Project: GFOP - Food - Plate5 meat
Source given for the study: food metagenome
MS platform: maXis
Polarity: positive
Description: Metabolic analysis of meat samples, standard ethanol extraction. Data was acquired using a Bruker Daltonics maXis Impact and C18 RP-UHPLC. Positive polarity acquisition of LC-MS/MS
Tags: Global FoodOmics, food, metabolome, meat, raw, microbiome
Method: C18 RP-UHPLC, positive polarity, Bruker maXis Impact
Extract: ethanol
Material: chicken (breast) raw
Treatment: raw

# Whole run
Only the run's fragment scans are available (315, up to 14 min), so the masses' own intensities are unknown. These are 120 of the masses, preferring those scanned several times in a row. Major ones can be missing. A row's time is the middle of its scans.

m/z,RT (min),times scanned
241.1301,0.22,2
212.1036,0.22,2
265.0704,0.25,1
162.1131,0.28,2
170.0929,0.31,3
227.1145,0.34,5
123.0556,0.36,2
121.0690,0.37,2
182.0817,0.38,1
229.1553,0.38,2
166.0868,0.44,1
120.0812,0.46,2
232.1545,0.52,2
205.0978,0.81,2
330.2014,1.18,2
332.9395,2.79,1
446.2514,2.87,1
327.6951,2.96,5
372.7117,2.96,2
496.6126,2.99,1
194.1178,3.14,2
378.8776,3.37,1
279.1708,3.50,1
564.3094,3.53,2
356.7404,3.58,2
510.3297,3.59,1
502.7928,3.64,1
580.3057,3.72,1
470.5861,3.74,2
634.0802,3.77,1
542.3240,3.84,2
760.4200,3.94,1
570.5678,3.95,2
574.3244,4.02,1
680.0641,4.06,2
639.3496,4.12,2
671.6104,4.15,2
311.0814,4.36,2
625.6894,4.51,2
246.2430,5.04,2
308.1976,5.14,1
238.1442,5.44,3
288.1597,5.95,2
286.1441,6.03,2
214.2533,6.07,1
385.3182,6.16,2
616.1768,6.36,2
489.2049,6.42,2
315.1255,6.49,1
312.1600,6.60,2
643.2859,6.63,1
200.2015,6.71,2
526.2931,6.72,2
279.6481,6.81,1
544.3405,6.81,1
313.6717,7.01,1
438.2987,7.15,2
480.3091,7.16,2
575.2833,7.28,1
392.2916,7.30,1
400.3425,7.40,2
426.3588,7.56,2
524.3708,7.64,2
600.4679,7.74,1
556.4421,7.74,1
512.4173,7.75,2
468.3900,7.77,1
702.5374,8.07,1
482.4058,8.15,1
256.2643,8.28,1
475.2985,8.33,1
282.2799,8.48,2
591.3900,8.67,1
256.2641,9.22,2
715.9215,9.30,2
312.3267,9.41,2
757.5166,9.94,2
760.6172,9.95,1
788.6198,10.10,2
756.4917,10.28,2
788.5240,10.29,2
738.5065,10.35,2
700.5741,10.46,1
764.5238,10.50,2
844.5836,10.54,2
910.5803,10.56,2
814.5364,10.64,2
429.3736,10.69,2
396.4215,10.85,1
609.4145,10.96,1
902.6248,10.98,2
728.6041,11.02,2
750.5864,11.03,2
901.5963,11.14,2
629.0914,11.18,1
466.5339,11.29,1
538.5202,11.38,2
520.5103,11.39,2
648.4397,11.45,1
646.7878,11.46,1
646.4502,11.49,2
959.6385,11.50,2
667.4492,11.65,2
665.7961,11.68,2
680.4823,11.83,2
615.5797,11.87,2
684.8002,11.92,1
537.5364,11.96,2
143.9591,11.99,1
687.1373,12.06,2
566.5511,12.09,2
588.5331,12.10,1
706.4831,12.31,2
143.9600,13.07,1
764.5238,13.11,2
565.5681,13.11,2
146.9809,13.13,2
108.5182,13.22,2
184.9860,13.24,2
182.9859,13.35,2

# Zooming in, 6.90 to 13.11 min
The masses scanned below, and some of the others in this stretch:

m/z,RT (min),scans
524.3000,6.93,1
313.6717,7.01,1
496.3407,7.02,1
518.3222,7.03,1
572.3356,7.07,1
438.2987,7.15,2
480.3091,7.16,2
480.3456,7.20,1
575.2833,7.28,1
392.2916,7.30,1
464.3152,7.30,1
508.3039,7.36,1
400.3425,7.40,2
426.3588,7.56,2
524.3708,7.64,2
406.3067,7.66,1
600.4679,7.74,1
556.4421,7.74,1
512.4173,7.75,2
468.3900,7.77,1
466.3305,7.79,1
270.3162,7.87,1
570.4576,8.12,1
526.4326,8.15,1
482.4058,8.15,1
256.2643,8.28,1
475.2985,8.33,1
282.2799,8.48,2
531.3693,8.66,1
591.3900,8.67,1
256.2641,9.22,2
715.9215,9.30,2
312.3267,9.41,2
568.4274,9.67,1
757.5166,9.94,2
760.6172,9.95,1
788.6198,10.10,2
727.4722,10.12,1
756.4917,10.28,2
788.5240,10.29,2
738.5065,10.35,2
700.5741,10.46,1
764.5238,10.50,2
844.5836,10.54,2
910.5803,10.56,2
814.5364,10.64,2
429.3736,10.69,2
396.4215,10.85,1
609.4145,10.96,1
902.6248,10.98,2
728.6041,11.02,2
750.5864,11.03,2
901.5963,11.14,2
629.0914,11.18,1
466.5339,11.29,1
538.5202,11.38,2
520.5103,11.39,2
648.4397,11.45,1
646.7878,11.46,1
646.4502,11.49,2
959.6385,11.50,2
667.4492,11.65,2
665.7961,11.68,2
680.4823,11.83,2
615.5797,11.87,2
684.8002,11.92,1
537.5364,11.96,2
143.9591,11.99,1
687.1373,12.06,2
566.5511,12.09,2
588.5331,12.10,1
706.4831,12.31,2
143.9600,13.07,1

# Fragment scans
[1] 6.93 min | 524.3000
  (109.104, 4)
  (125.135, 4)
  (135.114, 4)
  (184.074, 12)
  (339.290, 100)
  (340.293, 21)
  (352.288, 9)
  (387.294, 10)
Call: Ion C24H47NO9P+, likely [M+H]+ of C24H46NO9P; structure open. Confidence 0.98. Class: Glycerophospholipids.
Fragment ions: 184.074 C5H15NO4P+; 339.290 C21H39O3+; 352.288 C21H38NO3+

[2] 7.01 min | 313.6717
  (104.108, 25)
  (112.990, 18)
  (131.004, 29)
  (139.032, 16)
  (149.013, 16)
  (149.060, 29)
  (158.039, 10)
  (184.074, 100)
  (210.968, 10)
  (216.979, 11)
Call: Low-mass fragments fit 104.108 C5H14NO+. Possible markers: 104.108 (choline).

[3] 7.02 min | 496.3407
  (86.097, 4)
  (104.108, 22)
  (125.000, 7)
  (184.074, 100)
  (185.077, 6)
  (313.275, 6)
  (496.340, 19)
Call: Level 3: LPC 16:0 | C24H50NO7P | [M+H]+. The spectrum gives chain length, not branching or attachment site.
Fragment ions: 86.097 C5H12N+; 104.108 C5H14NO+; 125.000 C2H6O4P+; 184.074 C5H15NO4P+; 313.275 C19H37O3+; 496.340 precursor

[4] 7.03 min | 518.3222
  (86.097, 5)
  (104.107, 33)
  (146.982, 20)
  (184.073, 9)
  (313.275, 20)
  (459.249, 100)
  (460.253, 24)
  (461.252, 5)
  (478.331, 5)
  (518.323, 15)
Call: Comes out with scan 3, and the two masses fit one molecule, C24H50NO7P, as [M+H]+ there and [M+Na]+ here. Tentative: LPC 16:0 (C24H50NO7P, [M+Na]+). The spectrum gives chain length, not branching or attachment site. Compound class: lysophosphatidylcholine.
Fragment ions: 86.097 C5H12N+; 104.107 C5H14NO+; 146.982 C2H5NaO4P+; 313.275 C19H37O3+; 459.249 C21H41NaO7P+; 518.323 precursor

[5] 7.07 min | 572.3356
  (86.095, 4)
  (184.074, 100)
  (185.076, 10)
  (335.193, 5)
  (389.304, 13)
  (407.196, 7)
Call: Tentative composition C29H51NO8P+. Confidence 0.72.
Fragment ions: 184.074 C5H15NO4P+

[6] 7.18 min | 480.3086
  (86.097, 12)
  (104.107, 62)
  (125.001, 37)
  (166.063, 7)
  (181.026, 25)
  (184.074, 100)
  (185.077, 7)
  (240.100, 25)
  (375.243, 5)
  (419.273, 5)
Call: LPC 15:1, C23H46NO7P, [M+H]+; lysophosphatidylcholine by its class-specific fragments.
Fragment ions: 86.097 C5H12N+; 104.107 C5H14NO+; 125.001 C2H6O4P+; 166.063 C5H13NO3P+; 181.026 C5H10O5P+; 184.074 C5H15NO4P+; 240.100 C8H19NO5P+

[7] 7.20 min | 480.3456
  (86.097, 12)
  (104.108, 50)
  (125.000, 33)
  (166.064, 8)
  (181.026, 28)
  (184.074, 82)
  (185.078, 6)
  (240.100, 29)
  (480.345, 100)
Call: Ion formula C24H51NO6P+; adduct and structure open. Confidence 1.00. Class: Glycerophospholipids.
Fragment ions: 86.097 C5H12N+; 104.108 C5H14NO+; 125.000 C2H6O4P+; 166.064 C5H13NO3P+; 181.026 C5H10O5P+; 184.074 C5H15NO4P+; 240.100 C8H19NO5P+; 480.345 precursor

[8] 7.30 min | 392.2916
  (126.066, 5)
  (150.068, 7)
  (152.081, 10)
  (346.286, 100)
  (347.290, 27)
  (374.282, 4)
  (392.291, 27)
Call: Losses from the precursor: CH2O2 to 346.286. Formula candidates: C22H38N3O3+, score 0.89. Top candidate: [M+H]+ of C22H37N3O3. Assuming C22H38N3O3+: fragment formulas: 374.282 C22H36N3O2+, 346.286 C21H36N3O+, 126.066 C5H8N3O+.

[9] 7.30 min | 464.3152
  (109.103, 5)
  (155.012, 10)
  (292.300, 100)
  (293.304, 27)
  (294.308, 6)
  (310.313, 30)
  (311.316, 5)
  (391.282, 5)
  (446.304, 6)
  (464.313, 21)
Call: Ion C23H47NO6P+, likely [M+H]+ of C23H46NO6P; structure open. Confidence 0.99. Class: Glycerophospholipids.
Chance of each structure for C23H46NO6P [M+H]+: 14% CCCCCC=CCC=CCCCCCCCCNCCOP(=O)(O)OCC(O)CO (in silico); 86% none of these
Fragment ions: 155.012 C3H8O5P+; 292.300 C20H38N+; 310.313 C20H40NO+; 446.304 C23H45NO5P+; 464.313 precursor

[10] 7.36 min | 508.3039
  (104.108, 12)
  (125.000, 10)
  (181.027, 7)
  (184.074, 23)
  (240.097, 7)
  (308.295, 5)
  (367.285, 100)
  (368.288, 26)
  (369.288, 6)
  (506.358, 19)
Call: Ion formula C24H47NO8P+; adduct and structure open. Confidence 1.00. Class: Glycerophospholipids.
Fragment ions: 104.108 C5H14NO+; 125.000 C2H6O4P+; 181.027 C5H10O5P+; 184.074 C5H15NO4P+; 308.295 C20H38NO+; 367.285 C22H39O4+

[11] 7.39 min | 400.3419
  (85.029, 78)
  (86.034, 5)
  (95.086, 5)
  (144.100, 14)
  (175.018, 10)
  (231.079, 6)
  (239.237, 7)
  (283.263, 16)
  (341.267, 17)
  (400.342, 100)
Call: Ion formula C23H46NO4+; adduct and structure open. Confidence 1.00. Class: Fatty Acyls.
Fragment ions: 85.029 C4H5O2+; 95.086 C7H11+; 239.237 C16H31O+; 283.263 C18H35O2+; 400.342 precursor

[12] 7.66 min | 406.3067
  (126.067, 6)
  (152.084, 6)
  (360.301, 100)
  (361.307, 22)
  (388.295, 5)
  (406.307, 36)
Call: Ion C23H40N3O3+, likely [M+H]+ of C23H39N3O3; structure open. Confidence 0.92.
Fragment ions: 126.067 C5H8N3O+; 360.301 C22H38N3O+; 388.295 C23H38N3O2+; 406.307 precursor

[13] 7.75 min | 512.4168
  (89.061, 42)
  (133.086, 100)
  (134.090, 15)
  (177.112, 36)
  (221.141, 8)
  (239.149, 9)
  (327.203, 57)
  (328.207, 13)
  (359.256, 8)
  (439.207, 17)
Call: Ion C26H58NO8+, likely [M+NH4]+ of C26H54O8; structure open. Confidence 0.93. Class: Organooxygen compounds.
Chance of each structure for C26H54O8 [M+NH4]+: 38% Dodecylheptaglycol, CCCCCCCCCCCCOCCOCCOCCOCCOCCOCCOCCO; 4% CCCCCCCCCCC(C)OCCOCCOCCOCCOCCOCCOCCO (in silico); 4% CCCCCCCC(CCCC)OCCOCCOCCOCCOCCOCCOCCO; 54% none of these
Fragment ions: 89.061 C4H9O2+; 133.086 C6H13O3+; 177.112 C8H17O4+; 239.149 C10H23O6+; 327.203 C14H31O8+

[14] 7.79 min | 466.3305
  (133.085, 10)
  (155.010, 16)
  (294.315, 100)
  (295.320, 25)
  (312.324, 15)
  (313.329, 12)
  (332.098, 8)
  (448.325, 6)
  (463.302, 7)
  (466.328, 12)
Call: Tentatively the lipid LPE O-18:1 (C23H48NO6P, [M+H]+). This ion alone may not settle the call. Confidence 0.59.
Fragment ions: 155.010 C3H8O5P+; 294.315 C20H40N+; 466.328 precursor

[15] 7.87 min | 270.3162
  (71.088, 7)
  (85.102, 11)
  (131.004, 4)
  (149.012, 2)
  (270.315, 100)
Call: Ion formula C18H40N+; adduct and structure open.

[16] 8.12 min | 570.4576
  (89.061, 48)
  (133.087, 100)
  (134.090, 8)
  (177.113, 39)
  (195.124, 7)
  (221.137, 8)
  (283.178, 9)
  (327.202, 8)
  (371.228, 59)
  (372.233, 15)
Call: Ion C29H64NO9+, likely [M+NH4]+ of C29H60O9; structure open. Confidence 0.95. Class: Organooxygen compounds.
Chance of each structure for C29H60O9 [M+NH4]+: 26% CCCCCCCCCCCC(C)OCCOCCOCCOCCOCCOCCOCCOCCO; 14% CCCCCCCCCCCCCOCCOCCOCCOCCOCCOCCOCCOCCO; 4% CCCCCCCCCCC(CC)OCCOCCOCCOCCOCCOCCOCCOCCO (in silico); 3% CCCCCCC(CCCCCC)OCCOCCOCCOCCOCCOCCOCCOCCO (in silico); 53% none of these
Fragment ions: 89.061 C4H9O2+; 133.087 C6H13O3+; 177.113 C8H17O4+; 195.124 C8H19O5+; 327.202 C14H31O8+; 371.228 C16H35O9+

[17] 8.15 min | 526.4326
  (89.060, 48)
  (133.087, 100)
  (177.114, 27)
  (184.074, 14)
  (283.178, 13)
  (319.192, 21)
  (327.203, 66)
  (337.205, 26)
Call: Ion C27H60NO8+, likely [M+NH4]+ of C27H56O8; structure open. Confidence 0.95. Class: Organooxygen compounds.
Chance of each structure for C27H56O8 [M+NH4]+: 19% CCCCCCCCCCCCCOCCOCCOCCOCCOCCOCCOCCO; 10% CCCCCCCCCCCC(C)OCCOCCOCCOCCOCCOCCOCCO (in silico); 71% none of these
Fragment ions: 283.178 C12H27O7+; 327.203 C14H31O8+

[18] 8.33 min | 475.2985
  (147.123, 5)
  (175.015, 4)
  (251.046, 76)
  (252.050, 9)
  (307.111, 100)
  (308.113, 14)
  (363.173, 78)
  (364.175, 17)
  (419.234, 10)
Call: Ion C28H44O4P+, likely [M+H]+ of C28H43O4P; structure open. Confidence 0.90. Class: Organic phosphoric acids and derivatives.
Fragment ions: 175.015 C6H8O4P+; 251.046 C12H12O4P+; 307.111 C16H20O4P+; 363.173 C20H28O4P+; 419.234 C24H36O4P+

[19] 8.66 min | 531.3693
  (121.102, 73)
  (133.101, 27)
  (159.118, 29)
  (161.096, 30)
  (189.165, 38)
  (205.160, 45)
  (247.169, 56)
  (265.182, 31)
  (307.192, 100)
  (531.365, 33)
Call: Ion formula C32H51O6+; adduct and structure open. Confidence 0.94.
Fragment ions: 121.102 C9H13+; 133.101 C10H13+; 189.165 C14H21+; 205.160 C14H21O+; 247.169 C16H23O2+; 265.182 C16H25O3+; 307.192 C18H27O4+; 531.365 precursor

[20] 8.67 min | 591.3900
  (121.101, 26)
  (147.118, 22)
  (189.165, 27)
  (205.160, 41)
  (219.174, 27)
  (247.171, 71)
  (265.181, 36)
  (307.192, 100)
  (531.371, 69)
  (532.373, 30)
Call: Ion formula C34H55O8+; adduct and structure open. Confidence 0.94.
Fragment ions: 121.101 C9H13+; 147.118 C11H15+; 189.165 C14H21+; 205.160 C14H21O+; 219.174 C15H23O+; 247.171 C16H23O2+; 265.181 C16H25O3+; 307.192 C18H27O4+; 531.371 C32H51O6+

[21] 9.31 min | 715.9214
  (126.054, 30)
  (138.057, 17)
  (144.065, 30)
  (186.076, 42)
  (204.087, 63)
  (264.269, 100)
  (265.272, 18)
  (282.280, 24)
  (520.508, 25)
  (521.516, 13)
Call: Low-mass fragments fit 144.065 C6H10NO3+.

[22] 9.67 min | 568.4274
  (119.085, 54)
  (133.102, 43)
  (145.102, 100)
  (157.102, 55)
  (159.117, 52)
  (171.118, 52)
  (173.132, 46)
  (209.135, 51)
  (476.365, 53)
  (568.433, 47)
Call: Low-mass fragments fit 171.118 C13H15+, 159.117 C12H15+, 157.102 C12H13+, 145.102 C11H13+, 133.102 C10H13+, 119.085 C9H11+.

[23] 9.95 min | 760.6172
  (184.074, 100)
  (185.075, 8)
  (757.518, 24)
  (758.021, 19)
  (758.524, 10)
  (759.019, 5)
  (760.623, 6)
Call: Lipid PC O-35:1 (C43H86NO7P, [M+H]+); chains and positions are not fixed. Confidence 0.92.
Fragment ions: 184.074 C5H15NO4P+; 760.623 precursor

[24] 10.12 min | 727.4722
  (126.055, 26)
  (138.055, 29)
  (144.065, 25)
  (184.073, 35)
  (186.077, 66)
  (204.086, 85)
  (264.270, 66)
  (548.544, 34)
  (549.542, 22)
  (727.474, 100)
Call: Low-mass fragments fit 144.065 C6H10NO3+.

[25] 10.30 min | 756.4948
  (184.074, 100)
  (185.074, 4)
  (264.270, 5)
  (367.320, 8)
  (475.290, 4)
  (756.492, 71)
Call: Formula candidates: C37H76NO10P2+, score 0.11.

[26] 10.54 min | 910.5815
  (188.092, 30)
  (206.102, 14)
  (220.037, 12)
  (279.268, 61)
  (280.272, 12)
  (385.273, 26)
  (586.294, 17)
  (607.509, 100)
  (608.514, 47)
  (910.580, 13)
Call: Tentatively CCC=CCC=CCC=CCC=CCC=CCC=CCCC(=O)OC(COC=CCCCCCCCCCCCCCC)COP(=O)(O)OCCNCC1(O)OCC(O)C(O)C1O or a related isomer (C49H84NO12P, [M+H]+). Confidence 0.58.
Fragment ions: 188.092 C8H14NO4+; 206.102 C8H16NO5+; 220.037 C7H11NO5P+; 279.268 C19H35O+; 586.294 C29H47O10P+•; 910.580 precursor

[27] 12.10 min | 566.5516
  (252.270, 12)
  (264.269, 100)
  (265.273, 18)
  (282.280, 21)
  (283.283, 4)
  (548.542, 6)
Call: [M+H]+ of Cer 18:1;O2/18:0, C36H71NO3 (rule-based lipid annotation). Double-bond positions are not determined.
Fragment ions: 252.270 C17H34N+; 264.269 C18H34N+; 282.280 C18H36NO+; 548.542 C36H70NO2+

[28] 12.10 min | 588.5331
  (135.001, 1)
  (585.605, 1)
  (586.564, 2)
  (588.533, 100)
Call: Elutes with scan 27, and the two masses fit one molecule, C36H71NO3, as [M+H]+ there and [M+Na]+ here. That would make the ion C36H71NNaO3+.

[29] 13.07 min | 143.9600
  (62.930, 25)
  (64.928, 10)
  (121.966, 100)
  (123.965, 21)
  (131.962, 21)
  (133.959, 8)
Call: Likely inorganic or metal-containing ion. Confidence 0.80.

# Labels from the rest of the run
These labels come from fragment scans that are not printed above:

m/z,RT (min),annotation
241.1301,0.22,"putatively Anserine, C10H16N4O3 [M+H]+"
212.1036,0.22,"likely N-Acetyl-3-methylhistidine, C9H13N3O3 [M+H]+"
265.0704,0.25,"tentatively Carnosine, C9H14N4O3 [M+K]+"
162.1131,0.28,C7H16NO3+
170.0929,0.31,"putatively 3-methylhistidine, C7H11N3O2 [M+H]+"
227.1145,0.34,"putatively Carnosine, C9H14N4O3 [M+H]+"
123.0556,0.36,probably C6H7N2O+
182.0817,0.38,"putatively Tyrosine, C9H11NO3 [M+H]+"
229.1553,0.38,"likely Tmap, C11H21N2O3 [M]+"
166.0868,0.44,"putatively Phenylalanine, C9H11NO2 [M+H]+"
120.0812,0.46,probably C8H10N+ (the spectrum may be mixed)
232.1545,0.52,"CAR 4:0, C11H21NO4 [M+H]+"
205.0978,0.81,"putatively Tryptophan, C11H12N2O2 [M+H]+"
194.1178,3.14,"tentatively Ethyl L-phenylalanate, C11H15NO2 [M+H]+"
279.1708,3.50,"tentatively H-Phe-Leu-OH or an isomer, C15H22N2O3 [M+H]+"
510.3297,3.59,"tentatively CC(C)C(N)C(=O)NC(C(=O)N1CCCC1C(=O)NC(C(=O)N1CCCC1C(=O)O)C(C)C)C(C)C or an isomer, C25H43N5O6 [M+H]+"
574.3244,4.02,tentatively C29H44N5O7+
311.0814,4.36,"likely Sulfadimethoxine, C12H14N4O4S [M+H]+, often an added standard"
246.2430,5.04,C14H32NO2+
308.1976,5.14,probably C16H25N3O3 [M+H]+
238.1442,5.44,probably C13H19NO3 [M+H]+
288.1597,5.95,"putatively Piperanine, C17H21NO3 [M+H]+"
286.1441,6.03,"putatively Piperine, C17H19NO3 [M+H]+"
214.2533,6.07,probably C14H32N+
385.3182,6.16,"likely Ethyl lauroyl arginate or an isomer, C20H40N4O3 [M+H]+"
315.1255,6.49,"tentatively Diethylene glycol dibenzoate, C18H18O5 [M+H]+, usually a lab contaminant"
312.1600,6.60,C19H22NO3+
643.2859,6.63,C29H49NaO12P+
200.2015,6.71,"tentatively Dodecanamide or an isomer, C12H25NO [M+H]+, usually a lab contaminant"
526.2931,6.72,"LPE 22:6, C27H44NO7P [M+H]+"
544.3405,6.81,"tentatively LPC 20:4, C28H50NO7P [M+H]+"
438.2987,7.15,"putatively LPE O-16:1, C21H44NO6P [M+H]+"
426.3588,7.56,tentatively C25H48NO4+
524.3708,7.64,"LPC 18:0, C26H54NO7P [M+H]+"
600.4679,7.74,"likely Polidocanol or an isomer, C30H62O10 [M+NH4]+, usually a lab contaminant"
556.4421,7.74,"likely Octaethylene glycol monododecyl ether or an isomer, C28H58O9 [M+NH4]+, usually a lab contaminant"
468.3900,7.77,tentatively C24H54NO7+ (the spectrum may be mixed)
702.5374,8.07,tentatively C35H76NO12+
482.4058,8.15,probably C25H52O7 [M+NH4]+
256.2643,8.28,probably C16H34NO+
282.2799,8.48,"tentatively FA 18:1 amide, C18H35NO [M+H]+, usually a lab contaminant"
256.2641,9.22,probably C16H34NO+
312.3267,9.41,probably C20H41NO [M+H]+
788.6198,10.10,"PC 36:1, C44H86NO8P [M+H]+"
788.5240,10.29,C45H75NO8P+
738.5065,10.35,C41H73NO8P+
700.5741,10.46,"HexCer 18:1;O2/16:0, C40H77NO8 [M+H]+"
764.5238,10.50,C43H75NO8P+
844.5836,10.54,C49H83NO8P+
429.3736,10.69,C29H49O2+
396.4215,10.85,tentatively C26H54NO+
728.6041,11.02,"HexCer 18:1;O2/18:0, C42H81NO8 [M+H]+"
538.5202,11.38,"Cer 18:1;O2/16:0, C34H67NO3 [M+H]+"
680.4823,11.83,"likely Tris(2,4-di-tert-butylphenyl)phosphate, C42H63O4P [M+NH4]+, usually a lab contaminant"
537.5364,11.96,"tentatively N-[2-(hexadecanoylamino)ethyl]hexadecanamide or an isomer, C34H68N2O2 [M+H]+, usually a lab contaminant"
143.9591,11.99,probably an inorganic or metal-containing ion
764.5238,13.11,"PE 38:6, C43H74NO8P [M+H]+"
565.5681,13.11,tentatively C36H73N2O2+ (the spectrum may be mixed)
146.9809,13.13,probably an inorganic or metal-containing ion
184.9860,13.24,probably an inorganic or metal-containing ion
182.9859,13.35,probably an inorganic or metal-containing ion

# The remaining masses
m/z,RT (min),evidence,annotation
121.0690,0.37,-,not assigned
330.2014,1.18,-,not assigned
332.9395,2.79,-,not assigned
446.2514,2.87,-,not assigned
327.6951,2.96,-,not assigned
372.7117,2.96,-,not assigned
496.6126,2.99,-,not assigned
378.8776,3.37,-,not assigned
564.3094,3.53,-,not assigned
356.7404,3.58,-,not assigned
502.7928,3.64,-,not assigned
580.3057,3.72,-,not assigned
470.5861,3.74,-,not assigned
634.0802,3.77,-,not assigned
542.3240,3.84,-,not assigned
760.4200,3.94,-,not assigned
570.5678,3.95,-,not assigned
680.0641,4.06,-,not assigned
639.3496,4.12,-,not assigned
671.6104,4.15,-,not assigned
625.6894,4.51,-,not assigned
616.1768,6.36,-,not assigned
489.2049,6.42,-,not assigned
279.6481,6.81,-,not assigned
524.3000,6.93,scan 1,probably C24H46NO9P [M+H]+
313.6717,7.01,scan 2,not assigned
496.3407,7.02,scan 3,"LPC 16:0, C24H50NO7P [M+H]+"
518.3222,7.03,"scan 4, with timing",probably [M+Na]+ of the molecule that gives 496.3407 (LPC 16:0)
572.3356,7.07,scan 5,tentatively C29H51NO8P+
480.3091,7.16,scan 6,"LPC 15:1, C23H46NO7P [M+H]+"
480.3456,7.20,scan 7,C24H51NO6P+
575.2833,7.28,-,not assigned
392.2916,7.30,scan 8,not assigned
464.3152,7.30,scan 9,probably C23H46NO6P [M+H]+
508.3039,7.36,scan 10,C24H47NO8P+
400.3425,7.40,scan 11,C23H46NO4+
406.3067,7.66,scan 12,probably C23H39N3O3 [M+H]+
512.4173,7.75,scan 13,probably C26H54O8 [M+NH4]+
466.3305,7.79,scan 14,"tentatively LPE O-18:1, C23H48NO6P [M+H]+"
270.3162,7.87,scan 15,probably C18H40N+
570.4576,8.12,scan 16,probably C29H60O9 [M+NH4]+
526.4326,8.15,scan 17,probably C27H56O8 [M+NH4]+
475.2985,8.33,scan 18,probably C28H43O4P [M+H]+
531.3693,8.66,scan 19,C32H51O6+
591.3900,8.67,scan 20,C34H55O8+
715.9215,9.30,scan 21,not assigned
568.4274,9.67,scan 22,not assigned
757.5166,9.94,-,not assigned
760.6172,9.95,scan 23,"PC O-35:1, C43H86NO7P [M+H]+"
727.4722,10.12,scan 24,not assigned
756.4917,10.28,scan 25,not assigned
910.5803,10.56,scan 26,"tentatively CCC=CCC=CCC=CCC=CCC=CCC=CCCC(=O)OC(COC=CCCCCCCCCCCCCCC)COP(=O)(O)OCCNCC1(O)OCC(O)C(O)C1O or an isomer, C49H84NO12P [M+H]+"
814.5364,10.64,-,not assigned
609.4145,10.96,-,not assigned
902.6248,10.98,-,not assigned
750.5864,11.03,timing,probably [M+Na]+ of the molecule that gives 728.6041 (HexCer 18:1;O2/18:0)
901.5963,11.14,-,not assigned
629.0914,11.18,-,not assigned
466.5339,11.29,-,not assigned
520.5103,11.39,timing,probably [M+H-H2O]+ of the molecule that gives 538.5202 (Cer 18:1;O2/16:0)
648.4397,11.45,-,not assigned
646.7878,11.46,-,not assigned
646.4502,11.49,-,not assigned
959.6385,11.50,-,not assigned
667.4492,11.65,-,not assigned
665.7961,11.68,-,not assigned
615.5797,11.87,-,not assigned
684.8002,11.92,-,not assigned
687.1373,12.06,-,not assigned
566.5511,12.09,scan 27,"Cer 18:1;O2/18:0, C36H71NO3 [M+H]+"
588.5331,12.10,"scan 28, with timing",probably [M+Na]+ of the molecule that gives 566.5511 (Cer 18:1;O2/18:0)
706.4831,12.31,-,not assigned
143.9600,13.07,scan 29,probably an inorganic or metal-containing ion
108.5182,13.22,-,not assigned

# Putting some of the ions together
- At 7.02 min, 2 masses probably come from one molecule, LPC 16:0 (C24H50NO7P): 496.3407 [M+H]+ and 518.3222 [M+Na]+.
- At 11.02 min, 2 masses probably come from one molecule, HexCer 18:1;O2/18:0 (C42H81NO8): 728.6041 [M+H]+ and 750.5864 [M+Na]+.
- At 11.38 min, 2 masses probably come from one molecule, Cer 18:1;O2/16:0 (C34H67NO3): 538.5202 [M+H]+ and 520.5103 [M+H-H2O]+.
- At 12.09 min, 2 masses probably come from one molecule, Cer 18:1;O2/18:0 (C36H71NO3): 566.5511 [M+H]+ and 588.5331 [M+Na]+.